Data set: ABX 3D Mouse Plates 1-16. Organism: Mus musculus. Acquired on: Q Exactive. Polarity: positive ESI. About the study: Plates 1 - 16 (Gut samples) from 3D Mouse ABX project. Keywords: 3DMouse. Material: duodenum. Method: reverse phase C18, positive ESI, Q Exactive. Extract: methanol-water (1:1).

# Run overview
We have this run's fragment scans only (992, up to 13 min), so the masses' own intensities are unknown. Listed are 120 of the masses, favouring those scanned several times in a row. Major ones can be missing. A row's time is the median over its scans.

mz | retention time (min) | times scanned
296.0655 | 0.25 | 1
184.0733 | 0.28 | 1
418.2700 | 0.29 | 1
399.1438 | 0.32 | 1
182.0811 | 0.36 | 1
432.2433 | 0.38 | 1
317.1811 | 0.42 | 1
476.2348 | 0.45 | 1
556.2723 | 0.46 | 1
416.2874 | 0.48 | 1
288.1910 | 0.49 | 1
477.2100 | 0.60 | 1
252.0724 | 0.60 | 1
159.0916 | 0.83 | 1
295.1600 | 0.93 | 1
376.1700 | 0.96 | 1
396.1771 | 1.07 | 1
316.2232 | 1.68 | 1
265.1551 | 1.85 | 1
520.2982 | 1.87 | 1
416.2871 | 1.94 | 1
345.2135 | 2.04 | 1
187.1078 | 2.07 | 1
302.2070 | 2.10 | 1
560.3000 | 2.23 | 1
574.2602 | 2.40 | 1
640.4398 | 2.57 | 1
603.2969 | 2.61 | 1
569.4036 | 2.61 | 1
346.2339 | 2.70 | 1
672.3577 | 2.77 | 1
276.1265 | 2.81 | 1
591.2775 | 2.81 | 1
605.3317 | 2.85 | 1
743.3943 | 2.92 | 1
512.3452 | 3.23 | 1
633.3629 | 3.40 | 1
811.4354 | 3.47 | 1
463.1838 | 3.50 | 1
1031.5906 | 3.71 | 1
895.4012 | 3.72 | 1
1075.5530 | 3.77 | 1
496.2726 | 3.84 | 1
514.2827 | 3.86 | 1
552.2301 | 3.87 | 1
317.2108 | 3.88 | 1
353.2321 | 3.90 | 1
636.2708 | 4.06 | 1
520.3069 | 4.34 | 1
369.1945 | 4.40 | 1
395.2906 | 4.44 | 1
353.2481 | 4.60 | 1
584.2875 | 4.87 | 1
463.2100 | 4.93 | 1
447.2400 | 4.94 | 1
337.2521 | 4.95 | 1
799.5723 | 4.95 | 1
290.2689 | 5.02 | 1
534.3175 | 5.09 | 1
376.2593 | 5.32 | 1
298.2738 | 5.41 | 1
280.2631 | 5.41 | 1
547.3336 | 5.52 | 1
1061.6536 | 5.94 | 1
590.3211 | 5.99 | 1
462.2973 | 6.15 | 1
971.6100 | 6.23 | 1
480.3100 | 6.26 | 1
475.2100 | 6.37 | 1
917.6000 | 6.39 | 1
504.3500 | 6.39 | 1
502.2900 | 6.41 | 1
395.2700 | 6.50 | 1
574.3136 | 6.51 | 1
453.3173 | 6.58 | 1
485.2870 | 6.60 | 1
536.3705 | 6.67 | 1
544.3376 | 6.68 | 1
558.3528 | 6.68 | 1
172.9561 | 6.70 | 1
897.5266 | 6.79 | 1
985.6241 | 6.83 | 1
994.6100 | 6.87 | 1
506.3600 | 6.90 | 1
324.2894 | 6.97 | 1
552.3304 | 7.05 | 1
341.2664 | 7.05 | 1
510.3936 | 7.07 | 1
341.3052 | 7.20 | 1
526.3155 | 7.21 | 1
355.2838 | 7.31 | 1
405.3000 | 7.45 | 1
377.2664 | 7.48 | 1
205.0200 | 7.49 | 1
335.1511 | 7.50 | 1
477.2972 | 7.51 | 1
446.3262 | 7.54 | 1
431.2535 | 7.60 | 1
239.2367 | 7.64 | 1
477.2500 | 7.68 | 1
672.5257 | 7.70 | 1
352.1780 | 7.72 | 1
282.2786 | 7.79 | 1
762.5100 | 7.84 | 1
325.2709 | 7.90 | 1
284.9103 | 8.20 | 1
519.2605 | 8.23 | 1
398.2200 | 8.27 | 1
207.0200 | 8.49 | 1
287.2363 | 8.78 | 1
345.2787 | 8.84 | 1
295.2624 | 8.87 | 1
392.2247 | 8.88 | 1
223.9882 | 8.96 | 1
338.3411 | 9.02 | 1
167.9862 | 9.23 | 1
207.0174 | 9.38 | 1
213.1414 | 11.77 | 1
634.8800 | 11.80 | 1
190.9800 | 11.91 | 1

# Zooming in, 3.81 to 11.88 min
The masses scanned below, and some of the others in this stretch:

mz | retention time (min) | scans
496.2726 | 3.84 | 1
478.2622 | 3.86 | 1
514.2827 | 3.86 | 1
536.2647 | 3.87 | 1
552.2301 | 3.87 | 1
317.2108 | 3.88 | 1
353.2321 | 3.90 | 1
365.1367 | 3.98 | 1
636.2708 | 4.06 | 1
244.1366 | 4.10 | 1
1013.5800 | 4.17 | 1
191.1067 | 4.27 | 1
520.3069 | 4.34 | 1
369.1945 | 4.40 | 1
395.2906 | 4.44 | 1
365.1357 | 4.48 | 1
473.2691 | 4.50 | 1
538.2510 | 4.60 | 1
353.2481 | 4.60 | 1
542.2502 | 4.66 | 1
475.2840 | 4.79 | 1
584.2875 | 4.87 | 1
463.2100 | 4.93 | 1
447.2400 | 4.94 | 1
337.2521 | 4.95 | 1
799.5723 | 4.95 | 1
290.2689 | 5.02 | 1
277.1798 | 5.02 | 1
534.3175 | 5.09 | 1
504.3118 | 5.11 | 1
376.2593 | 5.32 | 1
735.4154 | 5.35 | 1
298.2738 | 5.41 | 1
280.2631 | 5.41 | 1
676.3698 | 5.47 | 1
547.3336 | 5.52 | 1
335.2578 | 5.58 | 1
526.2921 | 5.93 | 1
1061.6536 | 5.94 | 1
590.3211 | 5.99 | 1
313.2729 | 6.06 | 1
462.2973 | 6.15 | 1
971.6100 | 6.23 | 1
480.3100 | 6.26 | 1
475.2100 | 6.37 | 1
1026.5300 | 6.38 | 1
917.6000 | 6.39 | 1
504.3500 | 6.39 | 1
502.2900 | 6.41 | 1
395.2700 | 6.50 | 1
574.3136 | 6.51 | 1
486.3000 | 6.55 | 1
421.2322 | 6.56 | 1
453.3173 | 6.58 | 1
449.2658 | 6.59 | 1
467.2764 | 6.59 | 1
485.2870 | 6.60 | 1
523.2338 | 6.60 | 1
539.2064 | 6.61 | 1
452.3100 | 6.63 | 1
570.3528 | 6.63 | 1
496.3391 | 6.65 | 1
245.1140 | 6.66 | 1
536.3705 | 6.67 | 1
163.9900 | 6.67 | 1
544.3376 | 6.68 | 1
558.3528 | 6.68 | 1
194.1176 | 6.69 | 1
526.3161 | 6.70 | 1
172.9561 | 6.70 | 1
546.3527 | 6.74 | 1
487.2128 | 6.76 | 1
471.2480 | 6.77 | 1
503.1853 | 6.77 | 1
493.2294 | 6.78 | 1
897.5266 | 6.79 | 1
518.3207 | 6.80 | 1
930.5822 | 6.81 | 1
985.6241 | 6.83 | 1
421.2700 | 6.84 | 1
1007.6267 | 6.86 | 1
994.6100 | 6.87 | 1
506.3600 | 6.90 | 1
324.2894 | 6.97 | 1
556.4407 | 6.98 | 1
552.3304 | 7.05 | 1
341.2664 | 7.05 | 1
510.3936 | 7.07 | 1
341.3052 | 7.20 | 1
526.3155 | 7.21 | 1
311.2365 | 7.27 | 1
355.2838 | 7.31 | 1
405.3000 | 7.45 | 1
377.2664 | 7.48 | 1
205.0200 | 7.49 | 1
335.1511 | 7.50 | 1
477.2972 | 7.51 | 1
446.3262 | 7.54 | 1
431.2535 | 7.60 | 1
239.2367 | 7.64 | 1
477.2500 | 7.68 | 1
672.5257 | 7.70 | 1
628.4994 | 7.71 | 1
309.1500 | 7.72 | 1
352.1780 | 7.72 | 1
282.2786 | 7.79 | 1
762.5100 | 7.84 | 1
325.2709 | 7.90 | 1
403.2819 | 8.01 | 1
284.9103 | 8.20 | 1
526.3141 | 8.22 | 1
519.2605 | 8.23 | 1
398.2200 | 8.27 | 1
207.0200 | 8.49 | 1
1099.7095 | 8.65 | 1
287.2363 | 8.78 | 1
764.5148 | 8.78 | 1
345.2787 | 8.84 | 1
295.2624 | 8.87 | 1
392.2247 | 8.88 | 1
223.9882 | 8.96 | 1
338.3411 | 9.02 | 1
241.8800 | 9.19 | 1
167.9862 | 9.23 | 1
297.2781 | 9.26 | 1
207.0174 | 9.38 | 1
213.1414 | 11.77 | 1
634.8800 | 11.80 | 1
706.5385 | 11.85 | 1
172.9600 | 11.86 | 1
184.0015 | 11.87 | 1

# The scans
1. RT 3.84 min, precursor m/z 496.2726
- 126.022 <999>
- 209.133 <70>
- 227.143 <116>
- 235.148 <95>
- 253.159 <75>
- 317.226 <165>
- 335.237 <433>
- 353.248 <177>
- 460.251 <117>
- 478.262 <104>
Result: Ion C26H42NO6S+, likely [M+H]+ of C26H41NO6S; structure open. Estimated probability 0.83. Class: Steroids and steroid derivatives.
Assigned peaks:
- 126.022: C2H8NO3S+
- 209.133: C16H17+
- 227.143: C16H19O+
- 235.148: C18H19+
- 253.159: C18H21O+
- 317.226: C24H29+
- 335.237: C24H31O+
- 353.248: C24H33O2+
- 460.251: C26H38NO4S+ loss of 2 H2O
- 478.262: C26H40NO5S+ loss of H2O

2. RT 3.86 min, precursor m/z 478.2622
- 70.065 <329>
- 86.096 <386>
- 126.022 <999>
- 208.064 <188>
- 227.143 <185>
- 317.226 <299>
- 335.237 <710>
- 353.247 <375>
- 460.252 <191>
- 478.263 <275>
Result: Elutes with scan 1, and together they fit one molecule, C26H41NO6S, as [M+H]+ there and [M+H-H2O]+ here. The ion is then C26H40NO5S+.
Assigned peaks:
- 70.065: C4H8N+
- 86.096: C5H12N+
- 126.022: C2H8NO3S+
- 208.064: C7H14NO4S+
- 227.143: C16H19O+
- 317.226: C24H29+
- 335.237: C24H31O+
- 353.247: C24H33O2+
- 460.252: C26H38NO4S+ loss of H2O
- 478.263: C26H40NO5S+ precursor

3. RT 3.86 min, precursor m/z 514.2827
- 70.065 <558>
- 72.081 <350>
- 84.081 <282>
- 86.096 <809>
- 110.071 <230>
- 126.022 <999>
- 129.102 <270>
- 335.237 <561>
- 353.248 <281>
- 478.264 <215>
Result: Ion C26H44NO7S+, likely [M+H]+ of C26H43NO7S; structure open. Estimated probability 0.90. Class: Steroids and steroid derivatives.
Ranked candidates for C26H43NO7S [M+H]+:
- 7-oxo-taurodeoxycholate, CC(CCC(=O)NCCS(=O)(=O)O)C1CCC2C3C(=O)CC4CC(O)CCC4(C)C3CC(O)C12C 0.18
- CC(CCC(=O)NCCS(=O)(=O)O)C1CCC2C3C(=O)C(O)C4CC(O)CCC4(C)C3CCC12C (in silico) 0.04
- CC(CCC(=O)NCCS(=O)(=O)O)C1CC(O)C2=C3CCC4CC(O)CCC4(C)C3CC(O)C21C (in silico) 0.03
- not listed 0.75
Assigned peaks:
- 70.065: C4H8N+
- 72.081: C4H10N+
- 84.081: C5H10N+
- 86.096: C5H12N+
- 126.022: C2H8NO3S+
- 335.237: C24H31O+
- 353.248: C24H33O2+
- 478.264: C26H40NO5S+ loss of 2 H2O

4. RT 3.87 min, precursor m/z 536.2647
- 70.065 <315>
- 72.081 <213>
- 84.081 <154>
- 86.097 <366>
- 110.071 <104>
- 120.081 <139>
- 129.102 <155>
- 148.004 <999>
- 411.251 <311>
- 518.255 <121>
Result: Appears at about the same time as scan 3, and together they fit one molecule, C26H43NO7S, as [M+H]+ there and [M+Na]+ here. That would make the ion C26H43NNaO7S+.
Ranked candidates for C26H43NO7S [M+Na]+:
- 7-oxo-taurodeoxycholate, CC(CCC(=O)NCCS(=O)(=O)O)C1CCC2C3C(=O)CC4CC(O)CCC4(C)C3CC(O)C12C 0.10
- not listed 0.90
Assigned peaks:
- 70.065: C4H8N+
- 72.081: C4H10N+
- 84.081: C5H10N+
- 86.097: C5H12N+
- 120.081: C8H10N+
- 411.251: C24H36NaO4+
- 518.255: C26H41NNaO6S+ loss of H2O

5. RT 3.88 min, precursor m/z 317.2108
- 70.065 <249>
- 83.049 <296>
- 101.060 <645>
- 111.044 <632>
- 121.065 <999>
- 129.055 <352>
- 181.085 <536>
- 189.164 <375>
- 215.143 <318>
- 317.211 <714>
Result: Formula only (level 4): ion C20H29O3+; adduct uncertain.
Assigned peaks:
- 83.049: C5H7O+
- 101.060: C5H9O2+
- 111.044: C6H7O2+
- 121.065: C8H9O+
- 129.055: C6H9O3+
- 181.085: C10H13O3+
- 189.164: C14H21+
- 215.143: C15H19O+
- 317.211: C20H29O3+ precursor

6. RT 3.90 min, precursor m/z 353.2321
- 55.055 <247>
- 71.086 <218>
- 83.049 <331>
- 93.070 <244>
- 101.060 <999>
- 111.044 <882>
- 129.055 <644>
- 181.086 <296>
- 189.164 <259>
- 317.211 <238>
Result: Formula only (level 4): ion C20H33O5+; adduct uncertain.
Assigned peaks:
- 55.055: C4H7+
- 71.086: C5H11+
- 83.049: C5H7O+
- 93.070: C7H9+
- 101.060: C5H9O2+
- 111.044: C6H7O2+
- 129.055: C6H9O3+
- 181.086: C10H13O3+
- 189.164: C14H21+
- 317.211: C20H29O3+ loss of 2 H2O

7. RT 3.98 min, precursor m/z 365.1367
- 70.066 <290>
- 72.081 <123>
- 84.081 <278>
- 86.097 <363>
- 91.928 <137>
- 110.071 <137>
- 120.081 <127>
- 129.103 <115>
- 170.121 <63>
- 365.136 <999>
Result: Fragments with one fitting formula: 129.103 C6H13N2O+, 120.081 C8H10N+, 110.071 C5H8N3+, 86.097 C5H12N+, 84.081 C5H10N+, 72.081 C4H10N+, 70.066 C4H8N+. Commonly read as 120.081 (phenylalanine immonium), 110.071 (histidine immonium), 86.097 (leucine or isoleucine immonium), though other structures fit. No confident formula. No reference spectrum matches.

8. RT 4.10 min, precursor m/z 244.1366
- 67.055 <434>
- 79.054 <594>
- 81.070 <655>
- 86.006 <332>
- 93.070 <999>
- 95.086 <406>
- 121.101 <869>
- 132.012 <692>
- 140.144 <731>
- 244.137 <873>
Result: The ion is C12H22NO2S+. Estimated probability 0.98. Class: Carboxylic acids and derivatives.
Assigned peaks:
- 67.055: C5H7+
- 79.054: C6H7+
- 81.070: C6H9+
- 86.006: C3H4NS+
- 93.070: C7H9+
- 95.086: C7H11+
- 121.101: C9H13+
- 132.012: C4H6NO2S+
- 140.144: C9H18N+
- 244.137: C12H22NO2S+ precursor

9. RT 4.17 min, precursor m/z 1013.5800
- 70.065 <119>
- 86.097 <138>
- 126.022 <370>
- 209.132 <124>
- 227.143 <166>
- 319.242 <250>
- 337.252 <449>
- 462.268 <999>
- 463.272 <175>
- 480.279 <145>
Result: The ion is C52H89N2O13S2+. This ion alone may not settle the call. Estimated probability 0.92.
Assigned peaks:
- 70.065: C4H8N+
- 86.097: C5H12N+
- 126.022: C2H8NO3S+
- 227.143: C16H19O+

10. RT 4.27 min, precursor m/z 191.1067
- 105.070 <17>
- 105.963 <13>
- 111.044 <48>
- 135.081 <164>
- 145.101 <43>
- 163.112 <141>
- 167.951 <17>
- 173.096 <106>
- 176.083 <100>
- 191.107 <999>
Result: The ion is C12H15O2+. Estimated probability 1.00.
Assigned peaks:
- 105.070: C8H9+ loss of C4H6O2
- 111.044: C6H7O2+ loss of C6H8
- 135.081: C9H11O+ loss of C3H4O
- 145.101: C11H13+ loss of CH2O2
- 163.112: C11H15O+ loss of CO
- 173.096: C12H13O+ loss of H2O
- 176.083: C11H12O2+•
- 191.107: C12H15O2+ precursor

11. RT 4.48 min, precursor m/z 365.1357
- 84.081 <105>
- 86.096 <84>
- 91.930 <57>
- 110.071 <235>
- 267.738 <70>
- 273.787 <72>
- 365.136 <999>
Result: Fragments with one fitting formula: 110.071 C5H8N3+, 86.096 C5H12N+, 84.081 C5H10N+. Commonly read as 110.071 (histidine immonium), 86.096 (leucine or isoleucine immonium), 84.081 (lysine or pipecolate immonium), though other structures fit. No confident formula. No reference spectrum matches.

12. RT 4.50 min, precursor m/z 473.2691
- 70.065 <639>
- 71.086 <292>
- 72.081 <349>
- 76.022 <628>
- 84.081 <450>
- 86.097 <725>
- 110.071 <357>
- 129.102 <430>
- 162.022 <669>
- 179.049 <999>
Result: Fragments with one fitting formula: 129.102 C6H13N2O+, 110.071 C5H8N3+, 86.097 C5H12N+, 84.081 C5H10N+, 72.081 C4H10N+, 71.086 C5H11+, 70.065 C4H8N+. Commonly read as 110.071 (histidine immonium), 86.097 (leucine or isoleucine immonium), 84.081 (lysine or pipecolate immonium), though other structures fit. Ranked ion formulas (unconfirmed): C24H37N6O2S+ 0.09. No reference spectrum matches.

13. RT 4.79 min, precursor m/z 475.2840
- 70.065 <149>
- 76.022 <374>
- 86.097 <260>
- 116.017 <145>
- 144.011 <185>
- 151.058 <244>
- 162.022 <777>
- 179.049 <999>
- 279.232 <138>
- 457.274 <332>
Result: Tentative composition C23H43N2O6S+. Estimated probability 0.85. Class: Carboxylic acids and derivatives.
Assigned peaks:
- 70.065: C4H8N+
- 76.022: C2H6NS+
- 86.097: C5H12N+
- 116.017: C4H6NOS+
- 144.011: C5H6NO2S+
- 151.058: C9H11S+
- 162.022: C5H8NO3S+
- 279.232: C18H31O2+
- 457.274: C23H41N2O5S+ loss of H2O

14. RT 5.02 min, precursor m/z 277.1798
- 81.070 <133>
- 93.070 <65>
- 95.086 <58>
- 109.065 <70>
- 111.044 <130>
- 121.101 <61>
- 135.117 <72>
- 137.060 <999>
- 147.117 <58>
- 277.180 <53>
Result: The ion is C17H25O3+. Estimated probability 1.00.
Assigned peaks:
- 81.070: C6H9+
- 93.070: C7H9+
- 95.086: C7H11+
- 109.065: C7H9O+
- 111.044: C6H7O2+
- 121.101: C9H13+
- 135.117: C10H15+
- 137.060: C8H9O2+
- 147.117: C11H15+
- 277.180: C17H25O3+ precursor

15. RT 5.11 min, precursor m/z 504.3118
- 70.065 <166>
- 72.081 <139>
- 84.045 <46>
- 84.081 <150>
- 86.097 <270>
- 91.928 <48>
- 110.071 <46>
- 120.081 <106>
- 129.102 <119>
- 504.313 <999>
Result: Ion C27H47NNaO4S+, likely [M+Na]+ of C27H47NO4S; structure open. Estimated probability 0.90. Class: Steroids and steroid derivatives. This ion alone may not settle the call.
Assigned peaks:
- 70.065: C4H8N+
- 72.081: C4H10N+
- 84.045: C4H6NO+
- 84.081: C5H10N+
- 86.097: C5H12N+
- 120.081: C8H10N+
- 504.313: C27H47NNaO4S+ precursor

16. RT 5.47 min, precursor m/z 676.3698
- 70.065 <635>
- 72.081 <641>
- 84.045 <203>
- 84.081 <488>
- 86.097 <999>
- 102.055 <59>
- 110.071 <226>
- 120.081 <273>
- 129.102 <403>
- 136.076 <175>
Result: Fragments with one fitting formula: 136.076 C8H10NO+, 120.081 C8H10N+, 110.071 C5H8N3+, 102.055 C4H8NO2+, 86.097 C5H12N+, 84.081 C5H10N+, 84.045 C4H6NO+, 72.081 C4H10N+, 70.065 C4H8N+. Commonly read as 136.076 (tyrosine immonium), 120.081 (phenylalanine immonium), 110.071 (histidine immonium), though other structures fit. No confident formula. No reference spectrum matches.

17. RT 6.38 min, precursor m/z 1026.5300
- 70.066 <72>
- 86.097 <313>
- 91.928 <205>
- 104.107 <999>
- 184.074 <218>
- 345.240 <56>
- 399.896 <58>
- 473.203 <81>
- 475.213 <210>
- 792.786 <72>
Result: Fragments with one fitting formula: 104.107 C5H14NO+, 86.097 C5H12N+, 70.066 C4H8N+. Commonly read as 104.107 (choline), though other structures fit. No confident formula. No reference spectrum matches.

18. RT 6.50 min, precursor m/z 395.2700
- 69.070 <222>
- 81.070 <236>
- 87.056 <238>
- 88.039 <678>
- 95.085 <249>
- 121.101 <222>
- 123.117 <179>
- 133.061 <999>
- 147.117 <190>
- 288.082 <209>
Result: Fragments with one fitting formula: 147.117 C11H15+, 123.117 C9H15+, 121.101 C9H13+, 95.085 C7H11+, 88.039 C3H6NO2+, 87.056 C3H7N2O+, 81.070 C6H9+, 69.070 C5H9+. No confident formula. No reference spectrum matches.

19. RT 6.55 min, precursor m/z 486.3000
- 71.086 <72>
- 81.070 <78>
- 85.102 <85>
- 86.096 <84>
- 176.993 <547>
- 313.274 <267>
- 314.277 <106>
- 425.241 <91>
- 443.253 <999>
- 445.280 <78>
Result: Fragments with one fitting formula: 86.096 C5H12N+, 85.102 C6H13+, 81.070 C6H9+, 71.086 C5H11+. No confident formula. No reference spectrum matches.

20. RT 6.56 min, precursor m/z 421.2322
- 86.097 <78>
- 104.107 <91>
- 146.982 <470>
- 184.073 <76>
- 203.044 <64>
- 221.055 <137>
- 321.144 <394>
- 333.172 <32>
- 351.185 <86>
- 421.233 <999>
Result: Fragments with one fitting formula: 104.107 C5H14NO+, 86.097 C5H12N+. Commonly read as 104.107 (choline), though other structures fit. No confident formula. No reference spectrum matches.

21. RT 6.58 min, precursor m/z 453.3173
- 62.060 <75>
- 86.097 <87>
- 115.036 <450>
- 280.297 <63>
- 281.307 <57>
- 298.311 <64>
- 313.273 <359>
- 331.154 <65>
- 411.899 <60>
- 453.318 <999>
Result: Fragments with one fitting formula: 86.097 C5H12N+, 62.060 C2H8NO+. Commonly read as 86.097 (leucine or isoleucine immonium), though other structures fit. No confident formula. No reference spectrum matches.

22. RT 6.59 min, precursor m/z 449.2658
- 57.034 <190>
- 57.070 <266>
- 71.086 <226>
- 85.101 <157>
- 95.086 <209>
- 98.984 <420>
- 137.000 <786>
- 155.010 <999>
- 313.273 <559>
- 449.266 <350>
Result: Ion C22H42O7P+, likely [M+H]+ of C22H41O7P; structure open. This ion alone may not settle the call. Estimated probability 0.76.
Assigned peaks:
- 57.034: C3H5O+
- 57.070: C4H9+
- 71.086: C5H11+
- 85.101: C6H13+
- 95.086: C7H11+
- 98.984: H4O4P+
- 137.000: C3H6O4P+
- 155.010: C3H8O5P+
- 313.273: C19H37O3+
- 449.266: C22H42O7P+ precursor

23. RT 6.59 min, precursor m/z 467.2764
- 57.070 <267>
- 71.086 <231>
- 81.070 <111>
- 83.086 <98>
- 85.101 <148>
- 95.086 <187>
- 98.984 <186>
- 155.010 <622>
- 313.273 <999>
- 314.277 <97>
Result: Tentative composition C22H44O8P+. Estimated probability 0.68.
Assigned peaks:
- 57.070: C4H9+
- 71.086: C5H11+
- 81.070: C6H9+
- 83.086: C6H11+
- 85.101: C6H13+
- 95.086: C7H11+
- 98.984: H4O4P+
- 155.010: C3H8O5P+
- 313.273: C19H37O3+

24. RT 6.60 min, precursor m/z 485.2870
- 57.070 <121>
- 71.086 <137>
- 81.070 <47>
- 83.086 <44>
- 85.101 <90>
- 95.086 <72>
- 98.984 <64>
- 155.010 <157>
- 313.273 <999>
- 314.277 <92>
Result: [M+H]+ of C22H45O9P. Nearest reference: LPG 16:0; the fit is partial. The spectrum gives chain length, not branching or attachment site. Class: lysophosphatidylglycerol.
Assigned peaks:
- 155.010: C3H8O5P+
- 313.273: C19H37O3+

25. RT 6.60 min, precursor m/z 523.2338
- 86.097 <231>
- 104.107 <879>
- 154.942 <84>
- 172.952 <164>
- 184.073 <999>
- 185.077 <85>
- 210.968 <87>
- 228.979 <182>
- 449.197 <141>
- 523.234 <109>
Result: Fragments with one fitting formula: 104.107 C5H14NO+, 86.097 C5H12N+. Commonly read as 104.107 (choline), though other structures fit. No confident formula. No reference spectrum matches.

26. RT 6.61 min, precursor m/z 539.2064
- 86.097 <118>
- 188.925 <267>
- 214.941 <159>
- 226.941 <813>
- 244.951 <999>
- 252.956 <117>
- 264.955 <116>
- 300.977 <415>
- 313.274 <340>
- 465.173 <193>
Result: Fragments with one fitting formula: 86.097 C5H12N+. No confident formula. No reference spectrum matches.

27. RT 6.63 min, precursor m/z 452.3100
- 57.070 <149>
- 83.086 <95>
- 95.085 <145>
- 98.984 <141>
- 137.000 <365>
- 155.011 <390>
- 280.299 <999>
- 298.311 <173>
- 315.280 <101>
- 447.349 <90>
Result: Fragments with one fitting formula: 95.085 C7H11+, 83.086 C6H11+, 57.070 C4H9+. No confident formula. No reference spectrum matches.

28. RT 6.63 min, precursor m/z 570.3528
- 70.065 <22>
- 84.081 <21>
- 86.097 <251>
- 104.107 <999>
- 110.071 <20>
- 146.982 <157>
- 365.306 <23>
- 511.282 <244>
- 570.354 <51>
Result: A weak lead: LPC 20:2, C28H54NO7P, [M+Na]+. Estimated probability 0.53.
Assigned peaks:
- 86.097: C5H12N+
- 104.107: C5H14NO+
- 146.982: C2H5NaO4P+
- 511.282: C25H45NaO7P+ loss of C3H9N
- 570.354: C28H54NNaO7P+ precursor

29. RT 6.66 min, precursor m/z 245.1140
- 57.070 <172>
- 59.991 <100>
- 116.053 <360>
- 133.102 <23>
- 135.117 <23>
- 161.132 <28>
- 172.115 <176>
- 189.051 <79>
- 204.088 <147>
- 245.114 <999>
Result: Tentative composition C11H21N2S2+. Estimated probability 0.84.
Assigned peaks:
- 57.070: C4H9+
- 59.991: CH2NS+
- 116.053: C5H10NS+
- 133.102: C10H13+
- 135.117: C10H15+
- 172.115: C9H18NS+ loss of C2H3NS
- 189.051: C7H13N2S2+ loss of C4H8
- 204.088: C9H18NS2+ loss of C2H3N
- 245.114: C11H21N2S2+ precursor

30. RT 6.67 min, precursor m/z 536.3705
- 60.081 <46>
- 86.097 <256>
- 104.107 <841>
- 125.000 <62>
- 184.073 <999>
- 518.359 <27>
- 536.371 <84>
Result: lysophosphatidylcholine; LPC 19:1; C27H54NO7P; [M+H]+. Double-bond position and branching are not determined.
Assigned peaks:
- 60.081: C3H10N+
- 86.097: C5H12N+
- 104.107: C5H14NO+
- 125.000: C2H6O4P+
- 184.073: C5H15NO4P+
- 536.371: C27H55NO7P+ precursor

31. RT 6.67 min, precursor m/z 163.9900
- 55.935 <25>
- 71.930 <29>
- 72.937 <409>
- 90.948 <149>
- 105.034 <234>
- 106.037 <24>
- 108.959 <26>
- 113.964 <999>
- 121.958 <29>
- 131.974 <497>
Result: Reads as inorganic or metal-containing ion. Estimated probability 0.80.

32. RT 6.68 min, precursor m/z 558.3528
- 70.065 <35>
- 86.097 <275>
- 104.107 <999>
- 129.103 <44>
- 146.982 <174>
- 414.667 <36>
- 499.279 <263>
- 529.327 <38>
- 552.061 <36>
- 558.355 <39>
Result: Elutes with scan 30, and the two masses fit one molecule, C27H54NO7P, as [M+H]+ there and [M+Na]+ here. A weak lead: LPC 19:1, C27H54NO7P, [M+Na]+. Estimated probability 0.94.
Assigned peaks:
- 86.097: C5H12N+
- 104.107: C5H14NO+
- 146.982: C2H5NaO4P+
- 499.279: C24H45NaO7P+ loss of C3H9N
- 558.355: C27H54NNaO7P+ precursor

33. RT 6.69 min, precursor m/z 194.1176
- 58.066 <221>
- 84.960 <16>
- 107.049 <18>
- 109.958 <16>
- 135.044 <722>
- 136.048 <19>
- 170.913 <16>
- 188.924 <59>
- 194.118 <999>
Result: Tentatively (4-carboxyphenyl)methyl-trimethylazanium, C[N+](C)(C)Cc1ccc(C(=O)O)cc1 (C11H16NO2, [M]+). Estimated probability 0.57.
Ranked candidates for C11H16NO2 [M]+:
- (4-carboxyphenyl)methyl-trimethylazanium, C[N+](C)(C)Cc1ccc(C(=O)O)cc1 0.57
- (3-carboxyphenyl)methyl-trimethylazanium, C[N+](C)(C)Cc1cccc(C(=O)O)c1 0.06
- not listed 0.37
Assigned peaks:
- 58.066: C3H8N+
- 135.044: C8H7O2+ loss of C3H9N
- 194.118: C11H16NO2+ precursor

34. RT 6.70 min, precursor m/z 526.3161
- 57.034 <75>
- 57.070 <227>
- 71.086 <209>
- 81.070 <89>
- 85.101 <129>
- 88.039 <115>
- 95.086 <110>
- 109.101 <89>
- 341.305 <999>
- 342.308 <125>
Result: Likely the lipid LPS 18:0 (C24H48NO9P, [M+H]+). Estimated probability 0.73.
Assigned peaks:
- 57.034: C3H5O+
- 57.070: C4H9+
- 71.086: C5H11+
- 81.070: C6H9+
- 85.101: C6H13+
- 88.039: C3H6NO2+
- 95.086: C7H11+
- 109.101: C8H13+
- 341.305: C21H41O3+

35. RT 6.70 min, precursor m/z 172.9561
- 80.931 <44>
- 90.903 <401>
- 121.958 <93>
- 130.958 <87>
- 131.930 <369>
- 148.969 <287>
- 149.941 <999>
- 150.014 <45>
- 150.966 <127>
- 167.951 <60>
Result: Reads as inorganic or metal-containing ion. Estimated probability 0.80.

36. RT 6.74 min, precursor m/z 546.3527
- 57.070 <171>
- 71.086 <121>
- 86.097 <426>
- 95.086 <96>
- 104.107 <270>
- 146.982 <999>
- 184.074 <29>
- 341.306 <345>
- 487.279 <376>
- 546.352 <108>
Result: Ion C26H54NNaO7P+, likely [M+Na]+ of C26H54NO7P; structure open. Estimated probability 0.99.
Assigned peaks:
- 57.070: C4H9+
- 71.086: C5H11+
- 86.097: C5H12N+
- 95.086: C7H11+
- 104.107: C5H14NO+
- 146.982: C2H5NaO4P+
- 341.306: C21H41O3+
- 487.279: C23H45NaO7P+ loss of C3H9N
- 546.352: C26H54NNaO7P+ precursor

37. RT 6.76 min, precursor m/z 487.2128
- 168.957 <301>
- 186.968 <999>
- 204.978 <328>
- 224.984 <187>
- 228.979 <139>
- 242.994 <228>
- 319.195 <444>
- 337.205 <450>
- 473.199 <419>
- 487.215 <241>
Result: Ranked ion formulas (unconfirmed): C25H36NaO6S+ 0.12. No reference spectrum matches.

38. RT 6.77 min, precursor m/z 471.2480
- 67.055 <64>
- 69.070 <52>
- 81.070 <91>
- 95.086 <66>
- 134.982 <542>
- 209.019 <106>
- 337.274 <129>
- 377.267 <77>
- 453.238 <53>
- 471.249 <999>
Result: [M+Na]+ of C22H41O7P; a weak lead is CCCCCC=CCC=CCCCCCCCC(=O)OCC(O)COP(=O)(O)OC or something close to it. Estimated probability 0.56. Class: Glycerophospholipids.
Assigned peaks:
- 67.055: C5H7+
- 69.070: C5H9+
- 81.070: C6H9+
- 95.086: C7H11+
- 134.982: CH5NaO4P+
- 209.019: C4H11NaO6P+
- 337.274: C21H37O3+
- 377.267: C21H38NaO4+ loss of CH3O3P
- 453.238: C22H39NaO6P+ loss of H2O
- 471.249: C22H41NaO7P+ precursor

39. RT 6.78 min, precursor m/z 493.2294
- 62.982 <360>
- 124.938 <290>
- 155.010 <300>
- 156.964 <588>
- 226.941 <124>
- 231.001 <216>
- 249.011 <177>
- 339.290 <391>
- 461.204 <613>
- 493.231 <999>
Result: Elutes with scan 38, and together they fit one molecule, C22H41O7P, as [M+Na]+ there and [M+2Na-H]+ here. Going by this scan only: Precursor loses CH4O to 461.204. No confident formula. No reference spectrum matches.

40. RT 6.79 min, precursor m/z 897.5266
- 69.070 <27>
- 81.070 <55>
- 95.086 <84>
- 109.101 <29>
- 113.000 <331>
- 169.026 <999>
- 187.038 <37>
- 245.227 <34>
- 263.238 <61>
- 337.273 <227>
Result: Ion C44H83O14P2+, likely [2M+H]+ of C22H41O7P; structure open. This ion alone may not settle the call. Estimated probability 0.74.
Assigned peaks:
- 81.070: C6H9+
- 95.086: C7H11+
- 113.000: CH6O4P+
- 169.026: C4H10O5P+
- 263.238: C18H31O+
- 337.273: C21H37O3+

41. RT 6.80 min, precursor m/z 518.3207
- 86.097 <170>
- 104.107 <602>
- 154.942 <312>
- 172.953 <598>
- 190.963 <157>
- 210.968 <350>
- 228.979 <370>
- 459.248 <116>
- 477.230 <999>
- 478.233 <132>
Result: The ion is C24H50NNaO7P+. A better scan would help confirm this. Some main peaks are unassigned, so the spectrum may be mixed.

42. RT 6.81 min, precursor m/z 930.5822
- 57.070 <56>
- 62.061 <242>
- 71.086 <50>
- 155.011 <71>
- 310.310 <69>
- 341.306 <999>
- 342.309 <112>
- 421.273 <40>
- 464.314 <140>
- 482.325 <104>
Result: Fragments with one fitting formula: 62.061 C2H8NO+, 57.070 C4H9+. No confident formula. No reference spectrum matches.

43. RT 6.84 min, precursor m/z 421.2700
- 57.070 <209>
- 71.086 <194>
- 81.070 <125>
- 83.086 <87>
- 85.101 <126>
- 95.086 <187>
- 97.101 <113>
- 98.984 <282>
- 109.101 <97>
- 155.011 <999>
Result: Tentative composition C21H42O6P+. Estimated probability 0.74. Class: Glycerophospholipids.
Ranked candidates for C21H41O6P [M+H]+:
- CPA(18:0/0:0), CCCCCCCCCCCCCCCCCC(=O)OCC1COP(=O)(O)O1 0.41
- not listed 0.59
Assigned peaks:
- 57.070: C4H9+
- 71.086: C5H11+
- 81.070: C6H9+
- 83.086: C6H11+
- 85.101: C6H13+
- 95.086: C7H11+
- 97.101: C7H13+
- 98.984: H4O4P+
- 109.101: C8H13+
- 155.011: C3H8O5P+

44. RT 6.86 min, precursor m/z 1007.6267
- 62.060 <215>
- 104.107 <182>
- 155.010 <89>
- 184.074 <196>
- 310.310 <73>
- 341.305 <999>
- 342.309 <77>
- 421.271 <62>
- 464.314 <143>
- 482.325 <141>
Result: Fragments with one fitting formula: 104.107 C5H14NO+, 62.060 C2H8NO+. Commonly read as 104.107 (choline), though other structures fit. No confident formula. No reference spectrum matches.

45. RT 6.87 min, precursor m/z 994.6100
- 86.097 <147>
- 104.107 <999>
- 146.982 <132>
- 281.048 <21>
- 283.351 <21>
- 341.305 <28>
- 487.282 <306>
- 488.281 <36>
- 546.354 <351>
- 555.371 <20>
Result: Fragments with one fitting formula: 104.107 C5H14NO+, 86.097 C5H12N+. Commonly read as 104.107 (choline), though other structures fit. No confident formula. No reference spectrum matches.

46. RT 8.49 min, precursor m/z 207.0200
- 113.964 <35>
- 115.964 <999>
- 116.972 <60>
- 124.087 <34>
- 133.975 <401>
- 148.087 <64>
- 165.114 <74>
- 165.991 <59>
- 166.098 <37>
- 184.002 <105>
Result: No confident formula. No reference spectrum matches.

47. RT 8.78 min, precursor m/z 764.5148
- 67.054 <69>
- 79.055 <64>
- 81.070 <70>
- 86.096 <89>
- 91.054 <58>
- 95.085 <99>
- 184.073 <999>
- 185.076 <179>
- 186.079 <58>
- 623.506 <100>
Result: Fragments with one fitting formula: 95.085 C7H11+, 91.054 C7H7+, 86.096 C5H12N+, 81.070 C6H9+, 79.055 C6H7+, 67.054 C5H7+. No confident formula. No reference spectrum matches.

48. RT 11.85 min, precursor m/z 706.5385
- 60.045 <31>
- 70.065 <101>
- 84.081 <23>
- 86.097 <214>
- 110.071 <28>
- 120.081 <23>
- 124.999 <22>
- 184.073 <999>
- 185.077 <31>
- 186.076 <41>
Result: PC 30:0, C38H76NO8P, [M+H]+; phosphatidylcholine by its class-specific fragments. Only the total of carbons and double bonds is known.
Assigned peaks:
- 70.065: C4H8N+
- 86.097: C5H12N+
- 184.073: C5H15NO4P+

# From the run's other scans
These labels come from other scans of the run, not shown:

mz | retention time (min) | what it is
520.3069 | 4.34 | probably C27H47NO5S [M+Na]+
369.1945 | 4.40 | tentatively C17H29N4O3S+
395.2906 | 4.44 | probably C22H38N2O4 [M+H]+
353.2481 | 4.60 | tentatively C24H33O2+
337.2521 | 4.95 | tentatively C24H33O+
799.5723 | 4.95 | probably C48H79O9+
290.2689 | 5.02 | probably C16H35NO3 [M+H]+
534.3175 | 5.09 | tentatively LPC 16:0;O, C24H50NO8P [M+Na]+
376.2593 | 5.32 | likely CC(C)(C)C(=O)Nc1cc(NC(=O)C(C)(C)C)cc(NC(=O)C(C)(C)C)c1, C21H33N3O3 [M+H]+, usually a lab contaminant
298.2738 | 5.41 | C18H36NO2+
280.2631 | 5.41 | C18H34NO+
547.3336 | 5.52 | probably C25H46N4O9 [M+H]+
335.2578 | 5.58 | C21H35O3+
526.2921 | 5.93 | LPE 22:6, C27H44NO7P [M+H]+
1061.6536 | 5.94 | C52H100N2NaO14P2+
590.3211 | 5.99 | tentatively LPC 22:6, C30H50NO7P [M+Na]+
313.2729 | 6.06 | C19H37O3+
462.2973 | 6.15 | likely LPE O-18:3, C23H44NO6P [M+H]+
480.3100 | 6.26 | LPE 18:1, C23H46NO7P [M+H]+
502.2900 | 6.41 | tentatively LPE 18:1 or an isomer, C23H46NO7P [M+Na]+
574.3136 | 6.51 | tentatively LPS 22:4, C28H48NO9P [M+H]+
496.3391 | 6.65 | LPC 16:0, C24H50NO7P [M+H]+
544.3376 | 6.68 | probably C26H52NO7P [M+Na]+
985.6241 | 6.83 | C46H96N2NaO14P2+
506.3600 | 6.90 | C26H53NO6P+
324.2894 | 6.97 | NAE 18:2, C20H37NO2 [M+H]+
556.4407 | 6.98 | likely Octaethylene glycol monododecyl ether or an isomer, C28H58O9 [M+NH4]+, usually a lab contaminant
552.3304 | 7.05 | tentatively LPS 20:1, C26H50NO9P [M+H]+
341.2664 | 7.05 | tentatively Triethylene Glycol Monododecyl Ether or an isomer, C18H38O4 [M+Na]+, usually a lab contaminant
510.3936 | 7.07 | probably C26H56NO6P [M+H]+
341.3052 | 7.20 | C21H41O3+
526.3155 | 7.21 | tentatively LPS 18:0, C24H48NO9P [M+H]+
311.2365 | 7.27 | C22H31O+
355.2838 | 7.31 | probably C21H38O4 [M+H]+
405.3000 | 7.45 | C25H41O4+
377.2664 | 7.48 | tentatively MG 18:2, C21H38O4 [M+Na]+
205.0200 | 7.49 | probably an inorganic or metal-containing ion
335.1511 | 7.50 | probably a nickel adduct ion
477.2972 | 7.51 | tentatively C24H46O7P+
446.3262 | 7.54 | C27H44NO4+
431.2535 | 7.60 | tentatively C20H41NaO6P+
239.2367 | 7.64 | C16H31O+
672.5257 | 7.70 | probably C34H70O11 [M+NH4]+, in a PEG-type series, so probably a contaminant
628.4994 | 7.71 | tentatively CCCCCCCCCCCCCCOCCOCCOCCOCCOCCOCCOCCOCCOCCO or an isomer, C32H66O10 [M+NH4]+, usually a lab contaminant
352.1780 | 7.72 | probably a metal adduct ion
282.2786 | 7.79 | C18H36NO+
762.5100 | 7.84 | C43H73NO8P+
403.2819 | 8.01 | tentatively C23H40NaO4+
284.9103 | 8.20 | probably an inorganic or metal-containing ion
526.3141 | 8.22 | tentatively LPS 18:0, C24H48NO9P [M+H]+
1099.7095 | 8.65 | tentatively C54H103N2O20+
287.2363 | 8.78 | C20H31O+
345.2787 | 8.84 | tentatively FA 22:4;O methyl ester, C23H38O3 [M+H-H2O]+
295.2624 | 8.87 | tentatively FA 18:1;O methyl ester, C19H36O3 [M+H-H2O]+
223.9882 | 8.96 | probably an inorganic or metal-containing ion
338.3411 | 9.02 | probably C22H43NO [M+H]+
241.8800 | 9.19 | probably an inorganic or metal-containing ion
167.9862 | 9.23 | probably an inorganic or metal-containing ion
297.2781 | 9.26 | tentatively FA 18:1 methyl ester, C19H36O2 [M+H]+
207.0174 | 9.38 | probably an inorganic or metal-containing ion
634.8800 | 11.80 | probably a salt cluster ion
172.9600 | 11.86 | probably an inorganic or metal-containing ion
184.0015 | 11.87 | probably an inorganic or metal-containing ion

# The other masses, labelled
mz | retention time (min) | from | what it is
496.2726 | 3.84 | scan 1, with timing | probably [M+H-H2O]+ of the molecule that gives 514.2827 (C26H43NO7S)
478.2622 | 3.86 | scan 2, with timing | probably [M+H-2H2O]+ of the molecule that gives 514.2827 (C26H43NO7S)
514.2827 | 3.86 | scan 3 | probably C26H43NO7S [M+H]+
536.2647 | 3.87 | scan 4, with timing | probably [M+Na]+ of the molecule that gives 514.2827 (C26H43NO7S)
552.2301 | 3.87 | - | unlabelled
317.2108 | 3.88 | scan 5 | C20H29O3+
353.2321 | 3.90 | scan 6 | C20H33O5+
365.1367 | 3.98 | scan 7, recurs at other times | unlabelled (perhaps background, or a peak's tail)
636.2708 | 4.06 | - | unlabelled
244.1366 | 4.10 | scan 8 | C12H22NO2S+
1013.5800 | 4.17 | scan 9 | probably C52H89N2O13S2+
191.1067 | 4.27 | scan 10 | C12H15O2+
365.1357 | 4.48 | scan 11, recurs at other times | unlabelled (perhaps background, or a peak's tail)
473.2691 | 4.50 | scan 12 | unlabelled
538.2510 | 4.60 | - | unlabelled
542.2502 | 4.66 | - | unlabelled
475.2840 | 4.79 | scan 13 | tentatively C23H43N2O6S+
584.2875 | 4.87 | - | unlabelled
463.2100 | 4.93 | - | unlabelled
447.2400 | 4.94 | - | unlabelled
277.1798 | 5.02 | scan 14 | C17H25O3+
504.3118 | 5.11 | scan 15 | probably C27H47NO4S [M+Na]+
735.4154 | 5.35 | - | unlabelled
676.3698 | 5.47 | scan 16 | unlabelled
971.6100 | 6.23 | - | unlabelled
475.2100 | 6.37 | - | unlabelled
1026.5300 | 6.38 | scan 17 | unlabelled
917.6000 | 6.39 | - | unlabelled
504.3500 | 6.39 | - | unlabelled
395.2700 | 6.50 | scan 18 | unlabelled
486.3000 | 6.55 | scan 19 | unlabelled
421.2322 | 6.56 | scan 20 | unlabelled
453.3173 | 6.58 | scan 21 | unlabelled
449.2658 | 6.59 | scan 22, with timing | probably [M+H-2H2O]+ of the molecule that gives 485.2870 (tentatively LPG 16:0 or an isomer)
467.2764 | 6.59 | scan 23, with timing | probably [M+H-H2O]+ of the molecule that gives 485.2870 (tentatively LPG 16:0 or an isomer)
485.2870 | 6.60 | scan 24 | tentatively LPG 16:0 or an isomer, C22H45O9P [M+H]+
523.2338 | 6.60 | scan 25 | unlabelled
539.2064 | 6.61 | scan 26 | unlabelled
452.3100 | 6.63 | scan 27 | unlabelled
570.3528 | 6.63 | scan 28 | tentatively LPC 20:2, C28H54NO7P [M+Na]+
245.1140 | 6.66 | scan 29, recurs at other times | tentatively C11H21N2S2+ (perhaps background, or a peak's tail)
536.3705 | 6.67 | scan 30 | LPC 19:1, C27H54NO7P [M+H]+
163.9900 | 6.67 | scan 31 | probably an inorganic or metal-containing ion
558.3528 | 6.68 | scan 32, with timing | probably [M+Na]+ of the molecule that gives 536.3705 (LPC 19:1)
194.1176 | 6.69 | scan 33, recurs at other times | tentatively (4-carboxyphenyl)methyl-trimethylazanium, C11H16NO2 [M]+, usually a lab contaminant (perhaps background, or a peak's tail)
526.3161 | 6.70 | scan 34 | likely LPS 18:0, C24H48NO9P [M+H]+
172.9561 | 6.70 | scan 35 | probably an inorganic or metal-containing ion
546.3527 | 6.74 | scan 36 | probably C26H54NO7P [M+Na]+
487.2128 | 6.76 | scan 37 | unlabelled
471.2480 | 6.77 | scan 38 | tentatively CCCCCC=CCC=CCCCCCCCC(=O)OCC(O)COP(=O)(O)OC or an isomer, C22H41O7P [M+Na]+
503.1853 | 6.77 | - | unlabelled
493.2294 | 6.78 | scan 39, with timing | probably [M+2Na-H]+ of the molecule that gives 471.2480 (tentatively CCCCCC=CCC=CCCCCCCCC(=O)OCC(O)COP(=O)(O)OC or an isomer)
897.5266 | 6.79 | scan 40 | probably C22H41O7P [2M+H]+
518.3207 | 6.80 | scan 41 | probably C24H50NNaO7P+ (the spectrum may be mixed)
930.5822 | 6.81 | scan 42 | unlabelled
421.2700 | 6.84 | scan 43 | tentatively C21H42O6P+
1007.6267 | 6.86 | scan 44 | unlabelled
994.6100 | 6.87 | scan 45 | unlabelled
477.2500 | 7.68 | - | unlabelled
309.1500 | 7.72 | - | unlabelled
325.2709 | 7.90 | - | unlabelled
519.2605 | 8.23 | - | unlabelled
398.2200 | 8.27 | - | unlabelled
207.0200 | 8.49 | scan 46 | unlabelled
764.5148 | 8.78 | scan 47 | unlabelled
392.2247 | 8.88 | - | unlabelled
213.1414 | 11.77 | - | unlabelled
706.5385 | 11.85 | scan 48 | PC 30:0, C38H76NO8P [M+H]+

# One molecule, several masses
- At 3.86 min, 4 masses probably come from one molecule, C26H43NO7S: 514.2827 [M+H]+, 536.2647 [M+Na]+, 496.2726 [M+H-H2O]+ and 478.2622 [M+H-2H2O]+.
- At 6.60 min, 3 masses probably come from one molecule, tentatively LPG 16:0 or an isomer (C22H45O9P): 485.2870 [M+H]+, 467.2764 [M+H-H2O]+ and 449.2658 [M+H-2H2O]+.
- At 6.67 min, 2 masses probably come from one molecule, LPC 19:1 (C27H54NO7P): 536.3705 [M+H]+ and 558.3528 [M+Na]+.
- At 6.77 min, 2 masses probably come from one molecule, tentatively CCCCCC=CCC=CCCCCCCCC(=O)OCC(O)COP(=O)(O)OC or an isomer (C22H41O7P): 471.2480 [M+Na]+ and 493.2294 [M+2Na-H]+.